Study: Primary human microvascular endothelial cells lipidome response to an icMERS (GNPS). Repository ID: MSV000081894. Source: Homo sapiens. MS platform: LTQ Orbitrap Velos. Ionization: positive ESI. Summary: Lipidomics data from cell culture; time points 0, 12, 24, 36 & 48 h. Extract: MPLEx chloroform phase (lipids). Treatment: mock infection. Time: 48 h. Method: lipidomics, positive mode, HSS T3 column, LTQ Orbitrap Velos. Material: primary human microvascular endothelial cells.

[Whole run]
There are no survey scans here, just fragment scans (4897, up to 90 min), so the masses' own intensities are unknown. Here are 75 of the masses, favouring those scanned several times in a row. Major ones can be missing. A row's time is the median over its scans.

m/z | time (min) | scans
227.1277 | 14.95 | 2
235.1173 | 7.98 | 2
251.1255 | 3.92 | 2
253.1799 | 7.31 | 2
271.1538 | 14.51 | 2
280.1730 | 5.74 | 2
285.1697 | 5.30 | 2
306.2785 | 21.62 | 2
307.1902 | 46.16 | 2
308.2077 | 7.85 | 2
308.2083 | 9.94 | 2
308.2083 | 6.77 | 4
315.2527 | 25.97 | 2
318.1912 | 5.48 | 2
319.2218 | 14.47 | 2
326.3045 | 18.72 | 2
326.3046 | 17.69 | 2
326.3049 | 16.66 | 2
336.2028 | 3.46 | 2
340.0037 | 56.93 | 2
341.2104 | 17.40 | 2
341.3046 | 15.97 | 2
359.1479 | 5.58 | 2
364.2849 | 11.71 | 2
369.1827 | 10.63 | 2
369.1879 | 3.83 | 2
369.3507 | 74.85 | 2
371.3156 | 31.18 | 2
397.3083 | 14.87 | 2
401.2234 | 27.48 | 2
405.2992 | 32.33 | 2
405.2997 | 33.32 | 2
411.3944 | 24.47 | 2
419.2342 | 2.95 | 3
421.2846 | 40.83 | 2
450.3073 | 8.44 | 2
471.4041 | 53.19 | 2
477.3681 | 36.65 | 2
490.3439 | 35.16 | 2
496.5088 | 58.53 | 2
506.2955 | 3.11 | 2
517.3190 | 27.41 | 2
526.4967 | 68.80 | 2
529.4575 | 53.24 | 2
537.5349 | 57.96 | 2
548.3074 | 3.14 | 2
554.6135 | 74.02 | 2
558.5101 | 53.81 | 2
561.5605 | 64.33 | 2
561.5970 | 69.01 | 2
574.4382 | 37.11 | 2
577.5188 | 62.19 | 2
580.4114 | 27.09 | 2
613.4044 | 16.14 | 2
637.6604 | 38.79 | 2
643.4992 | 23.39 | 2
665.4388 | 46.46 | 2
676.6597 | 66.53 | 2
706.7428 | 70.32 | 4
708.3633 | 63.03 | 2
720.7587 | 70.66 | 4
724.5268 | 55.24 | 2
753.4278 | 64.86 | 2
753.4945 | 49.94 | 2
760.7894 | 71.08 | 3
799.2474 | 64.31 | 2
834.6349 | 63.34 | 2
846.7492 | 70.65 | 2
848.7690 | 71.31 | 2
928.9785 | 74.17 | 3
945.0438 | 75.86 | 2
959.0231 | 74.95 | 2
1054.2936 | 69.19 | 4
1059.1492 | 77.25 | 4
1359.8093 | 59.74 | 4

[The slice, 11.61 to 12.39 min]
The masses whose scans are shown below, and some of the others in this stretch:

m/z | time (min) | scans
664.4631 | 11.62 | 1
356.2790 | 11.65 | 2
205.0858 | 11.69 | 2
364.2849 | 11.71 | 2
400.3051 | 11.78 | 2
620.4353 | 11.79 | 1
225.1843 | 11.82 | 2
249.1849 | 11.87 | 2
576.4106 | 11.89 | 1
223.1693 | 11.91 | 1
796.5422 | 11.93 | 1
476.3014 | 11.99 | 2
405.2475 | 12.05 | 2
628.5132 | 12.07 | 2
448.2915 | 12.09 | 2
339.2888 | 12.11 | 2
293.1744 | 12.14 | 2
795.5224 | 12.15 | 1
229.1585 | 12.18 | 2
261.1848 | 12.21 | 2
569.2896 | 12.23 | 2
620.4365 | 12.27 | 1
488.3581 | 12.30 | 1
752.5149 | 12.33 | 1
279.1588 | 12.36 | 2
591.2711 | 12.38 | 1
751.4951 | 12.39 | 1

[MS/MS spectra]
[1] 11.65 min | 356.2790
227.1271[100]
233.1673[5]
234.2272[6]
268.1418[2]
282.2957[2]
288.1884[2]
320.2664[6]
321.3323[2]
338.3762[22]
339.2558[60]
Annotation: Likely formula C20H34O4 ([M+NH4]+, ion C20H38NO4+). A better scan would help confirm this. Estimated probability 0.77.
Fragment ions:
  m/z 227.1271 C12H19O4+
Ranked candidates for C20H34O4 [M+NH4]+:
  CC(C)(C)CC(C)(C)c1ccc(OCCOCCOCCO)cc1 (0.37)
  2-[2-(2-octoxyethoxy)ethoxy]ethoxybenzene, CCCCCCCCOCCOCCOCCOc1ccccc1 (0.04)
  other (0.59)

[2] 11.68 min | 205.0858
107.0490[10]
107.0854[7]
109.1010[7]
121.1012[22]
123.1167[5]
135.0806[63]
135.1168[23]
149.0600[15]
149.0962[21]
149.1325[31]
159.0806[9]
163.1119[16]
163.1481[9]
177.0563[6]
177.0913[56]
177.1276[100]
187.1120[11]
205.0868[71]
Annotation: Tentative composition C12H13O3+. Estimated probability 0.71.
Fragment ions:
  m/z 107.0490 C7H7O+ loss of C5H6O2
  m/z 107.0854 C8H11+ loss of C4H2O3
  m/z 121.1012 C9H13+ loss of C3O3
  m/z 135.0806 C9H11O+ loss of C3H2O2
  m/z 149.0600 C9H9O2+ loss of C3H4O
  m/z 149.0962 C10H13O+ loss of C2O2
  m/z 159.0806 C11H11O+ loss of CH2O2
  m/z 177.0913 C11H13O2+ loss of CO
  m/z 205.0868 precursor

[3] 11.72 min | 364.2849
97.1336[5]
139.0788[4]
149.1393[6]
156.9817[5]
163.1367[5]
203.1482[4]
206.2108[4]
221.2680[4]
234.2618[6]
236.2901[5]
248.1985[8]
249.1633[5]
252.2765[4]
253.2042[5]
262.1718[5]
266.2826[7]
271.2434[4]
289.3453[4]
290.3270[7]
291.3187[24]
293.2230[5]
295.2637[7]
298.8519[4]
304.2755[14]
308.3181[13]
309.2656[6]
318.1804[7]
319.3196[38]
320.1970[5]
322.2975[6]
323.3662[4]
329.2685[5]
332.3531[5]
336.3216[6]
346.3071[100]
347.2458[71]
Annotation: Tentative composition C22H38NO3+. Some main peaks are unassigned, so the spectrum may be mixed.

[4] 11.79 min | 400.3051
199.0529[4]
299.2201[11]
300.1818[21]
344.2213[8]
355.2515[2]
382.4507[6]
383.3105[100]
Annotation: Tentative composition C22H42NO5+. Some main peaks are unassigned, so the spectrum may be mixed.

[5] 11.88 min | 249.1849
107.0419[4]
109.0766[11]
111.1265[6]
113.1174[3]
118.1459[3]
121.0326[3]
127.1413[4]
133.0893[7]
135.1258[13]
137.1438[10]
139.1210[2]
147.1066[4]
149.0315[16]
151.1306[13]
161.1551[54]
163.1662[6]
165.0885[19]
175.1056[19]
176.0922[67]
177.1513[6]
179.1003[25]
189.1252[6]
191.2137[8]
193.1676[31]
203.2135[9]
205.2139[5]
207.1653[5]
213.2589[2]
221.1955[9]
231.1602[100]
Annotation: Ion formula C16H25O2+; adduct and structure open. A better scan would help confirm this. Some main peaks are unassigned, so the spectrum may be mixed.

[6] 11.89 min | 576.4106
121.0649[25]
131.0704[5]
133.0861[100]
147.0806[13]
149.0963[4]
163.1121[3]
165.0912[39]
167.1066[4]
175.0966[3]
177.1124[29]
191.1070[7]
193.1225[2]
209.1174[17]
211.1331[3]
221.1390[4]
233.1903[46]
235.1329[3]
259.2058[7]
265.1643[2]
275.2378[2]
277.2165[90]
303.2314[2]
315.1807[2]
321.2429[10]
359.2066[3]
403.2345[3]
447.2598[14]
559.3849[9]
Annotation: [M+NH4]+ of C30H54O9; best candidate, uncertain: Anapoe-X-114, CC(C)(C)CC(C)(C)c1ccc(OCCOCCOCCOCCOCCOCCOCCOCCO)cc1. Estimated probability 0.61.
Fragment ions:
  m/z 121.0649 C8H9O+
  m/z 131.0704 C6H11O3+
  m/z 133.0861 C6H13O3+
  m/z 147.0806 C10H11O+
  m/z 149.0963 C10H13O+
  m/z 165.0912 C10H13O2+
  m/z 177.1124 C8H17O4+
  m/z 191.1070 C12H15O2+
  m/z 209.1174 C12H17O3+
  m/z 221.1390 C10H21O5+
  m/z 233.1903 C16H25O+
  m/z 259.2058 C18H27O+
  m/z 277.2165 C18H29O2+
  m/z 447.2598 C22H39O9+
  m/z 559.3849 C30H55O9+ loss of NH3
Ranked candidates for C30H54O9 [M+NH4]+:
  Anapoe-X-114, CC(C)(C)CC(C)(C)c1ccc(OCCOCCOCCOCCOCCOCCOCCOCCO)cc1 (0.61)
  other (0.39)

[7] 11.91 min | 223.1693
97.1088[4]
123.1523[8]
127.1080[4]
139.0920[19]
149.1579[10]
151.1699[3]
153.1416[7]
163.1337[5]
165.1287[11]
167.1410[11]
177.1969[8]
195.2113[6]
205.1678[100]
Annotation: Tentative composition C14H23O2+. A better scan would help confirm this. Some main peaks are unassigned, so the spectrum may be mixed.

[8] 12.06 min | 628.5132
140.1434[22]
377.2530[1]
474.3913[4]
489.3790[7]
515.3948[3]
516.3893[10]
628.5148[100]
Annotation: Tentative formulas, best first: C36H70NO7+ 0.81. Under C36H70NO7+: fragments: 516.3893 C28H54NO7+, 515.3948 C29H55O7+, 489.3790 C27H53O7+, 377.2530 C19H37O7+, 140.1434 C9H18N+. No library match.

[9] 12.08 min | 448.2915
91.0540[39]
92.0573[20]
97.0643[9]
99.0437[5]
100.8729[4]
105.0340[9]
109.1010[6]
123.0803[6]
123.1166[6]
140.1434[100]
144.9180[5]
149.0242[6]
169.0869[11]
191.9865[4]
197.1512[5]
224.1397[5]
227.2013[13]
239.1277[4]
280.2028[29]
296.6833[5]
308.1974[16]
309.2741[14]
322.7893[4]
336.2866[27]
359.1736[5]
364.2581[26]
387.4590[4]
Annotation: Fragments with one fitting formula: 169.0869 C9H13O3+, 140.1434 C9H18N+, 123.1166 C9H15+, 109.1010 C8H13+, 91.0540 C7H7+. No confident formula. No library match.

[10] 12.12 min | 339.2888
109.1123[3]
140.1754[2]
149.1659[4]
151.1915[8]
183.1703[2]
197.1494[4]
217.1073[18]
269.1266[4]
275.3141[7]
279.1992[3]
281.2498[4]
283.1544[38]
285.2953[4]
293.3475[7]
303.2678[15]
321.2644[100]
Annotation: Ion formula C21H39O3+; adduct and structure open. A better scan would help confirm this. Some main peaks are unassigned, so the spectrum may be mixed.

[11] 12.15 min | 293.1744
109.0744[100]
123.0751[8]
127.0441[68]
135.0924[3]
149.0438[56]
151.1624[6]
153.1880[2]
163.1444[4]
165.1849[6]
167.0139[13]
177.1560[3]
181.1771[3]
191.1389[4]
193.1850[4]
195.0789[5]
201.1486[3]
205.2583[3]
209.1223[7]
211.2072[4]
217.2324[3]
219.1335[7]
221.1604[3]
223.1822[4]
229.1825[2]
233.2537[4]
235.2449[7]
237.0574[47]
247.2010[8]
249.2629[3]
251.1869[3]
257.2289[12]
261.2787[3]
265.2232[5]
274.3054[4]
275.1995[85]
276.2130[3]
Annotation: Ion formula C17H25O4+; adduct and structure open. A better scan would help confirm this. Some main peaks are unassigned, so the spectrum may be mixed.

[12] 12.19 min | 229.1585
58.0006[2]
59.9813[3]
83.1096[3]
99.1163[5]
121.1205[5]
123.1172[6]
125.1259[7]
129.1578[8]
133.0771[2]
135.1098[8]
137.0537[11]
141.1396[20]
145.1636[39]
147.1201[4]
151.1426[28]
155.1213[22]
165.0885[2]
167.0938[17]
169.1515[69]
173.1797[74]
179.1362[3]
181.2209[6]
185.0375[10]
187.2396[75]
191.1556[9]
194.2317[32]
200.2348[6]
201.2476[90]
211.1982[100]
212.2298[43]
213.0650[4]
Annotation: Ion formula C16H21O+; adduct and structure open. A better scan would help confirm this. Some main peaks are unassigned, so the spectrum may be mixed.

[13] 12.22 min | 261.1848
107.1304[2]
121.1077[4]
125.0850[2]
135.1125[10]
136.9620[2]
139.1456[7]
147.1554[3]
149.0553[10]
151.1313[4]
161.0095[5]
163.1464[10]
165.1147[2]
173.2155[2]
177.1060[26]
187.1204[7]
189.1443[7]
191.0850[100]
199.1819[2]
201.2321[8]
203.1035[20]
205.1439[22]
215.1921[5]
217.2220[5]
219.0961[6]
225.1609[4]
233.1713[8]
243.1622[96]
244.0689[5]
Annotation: Ion formula C17H25O2+; adduct and structure open. A better scan would help confirm this. Some main peaks are unassigned, so the spectrum may be mixed.

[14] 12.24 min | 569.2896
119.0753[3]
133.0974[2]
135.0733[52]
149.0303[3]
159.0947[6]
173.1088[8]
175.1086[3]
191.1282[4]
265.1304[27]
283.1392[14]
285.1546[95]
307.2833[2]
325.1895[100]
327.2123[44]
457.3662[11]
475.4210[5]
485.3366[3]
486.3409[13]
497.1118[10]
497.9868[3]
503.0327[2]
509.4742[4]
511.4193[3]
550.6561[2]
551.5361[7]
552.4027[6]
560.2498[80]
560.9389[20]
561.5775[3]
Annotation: Tentative composition C36H41O6+. A better scan would help confirm this. Some main peaks are unassigned, so the spectrum may be mixed.

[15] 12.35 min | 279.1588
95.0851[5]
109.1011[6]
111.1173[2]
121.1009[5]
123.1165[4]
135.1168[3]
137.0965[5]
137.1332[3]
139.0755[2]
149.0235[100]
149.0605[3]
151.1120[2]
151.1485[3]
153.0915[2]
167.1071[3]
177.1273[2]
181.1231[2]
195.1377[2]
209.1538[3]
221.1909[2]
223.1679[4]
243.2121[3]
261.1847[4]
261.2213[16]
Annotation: Likely formula C16H22O4 ([M+H]+, ion C16H23O4+). Estimated probability 1.00. Class: Benzene and substituted derivatives.
Fragment ions:
  m/z 95.0851 C7H11+
  m/z 109.1011 C8H13+
  m/z 121.1009 C9H13+
  m/z 123.1165 C9H15+
  m/z 137.0965 C9H13O+
  m/z 149.0235 C8H5O3+
  m/z 223.1679 C14H23O2+ loss of C2O2
Ranked candidates for C16H22O4 [M+H]+:
  Dibutyl phthalate, CCCCOC(=O)c1ccccc1C(=O)OCCCC (0.17)
  Diisobutyl phthalate, CC(C)COC(=O)c1ccccc1C(=O)OCC(C)C (0.10)
  MEHP, CCCCC(CC)COC(=O)c1ccccc1C(=O)O (0.09)
  Octyl hydrogen phthalate, CCCCCCCCOC(=O)c1ccccc1C(=O)O (0.06)
  other (0.58)

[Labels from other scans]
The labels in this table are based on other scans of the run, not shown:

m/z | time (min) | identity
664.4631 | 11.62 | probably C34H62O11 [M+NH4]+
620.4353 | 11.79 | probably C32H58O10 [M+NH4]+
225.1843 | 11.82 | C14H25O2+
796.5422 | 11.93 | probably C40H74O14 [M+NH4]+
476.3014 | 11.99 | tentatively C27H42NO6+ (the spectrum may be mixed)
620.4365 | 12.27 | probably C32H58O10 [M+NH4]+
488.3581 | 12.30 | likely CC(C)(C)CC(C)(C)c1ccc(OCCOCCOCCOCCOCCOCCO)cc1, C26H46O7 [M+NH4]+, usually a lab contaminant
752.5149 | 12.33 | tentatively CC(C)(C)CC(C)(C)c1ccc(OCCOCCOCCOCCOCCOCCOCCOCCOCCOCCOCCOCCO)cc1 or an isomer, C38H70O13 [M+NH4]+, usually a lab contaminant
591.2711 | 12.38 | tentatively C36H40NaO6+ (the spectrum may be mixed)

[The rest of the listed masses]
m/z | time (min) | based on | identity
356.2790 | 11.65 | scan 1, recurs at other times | probably C20H34O4 [M+NH4]+ (perhaps background, or a peak's tail)
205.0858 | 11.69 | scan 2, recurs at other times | tentatively C12H13O3+ (perhaps background, or a peak's tail)
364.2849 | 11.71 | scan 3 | tentatively C22H38NO3+ (the spectrum may be mixed)
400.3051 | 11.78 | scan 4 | tentatively C22H42NO5+ (the spectrum may be mixed)
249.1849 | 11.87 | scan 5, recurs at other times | probably C16H25O2+ (the spectrum may be mixed) (perhaps background, or a peak's tail)
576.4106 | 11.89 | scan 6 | tentatively Anapoe-X-114, C30H54O9 [M+NH4]+, usually a lab contaminant
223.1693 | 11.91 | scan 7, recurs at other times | tentatively C14H23O2+ (the spectrum may be mixed) (perhaps background, or a peak's tail)
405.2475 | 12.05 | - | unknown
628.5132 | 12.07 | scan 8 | unknown
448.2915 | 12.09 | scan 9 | unknown
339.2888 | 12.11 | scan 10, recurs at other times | probably C21H39O3+ (the spectrum may be mixed) (perhaps background, or a peak's tail)
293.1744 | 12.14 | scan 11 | probably C17H25O4+ (the spectrum may be mixed)
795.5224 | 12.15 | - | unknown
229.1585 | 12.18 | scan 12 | probably C16H21O+ (the spectrum may be mixed)
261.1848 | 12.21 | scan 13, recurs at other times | probably C17H25O2+ (the spectrum may be mixed) (perhaps background, or a peak's tail)
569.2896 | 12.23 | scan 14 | tentatively C36H41O6+ (the spectrum may be mixed)
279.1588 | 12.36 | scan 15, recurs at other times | probably C16H22O4 [M+H]+ (perhaps background, or a peak's tail)
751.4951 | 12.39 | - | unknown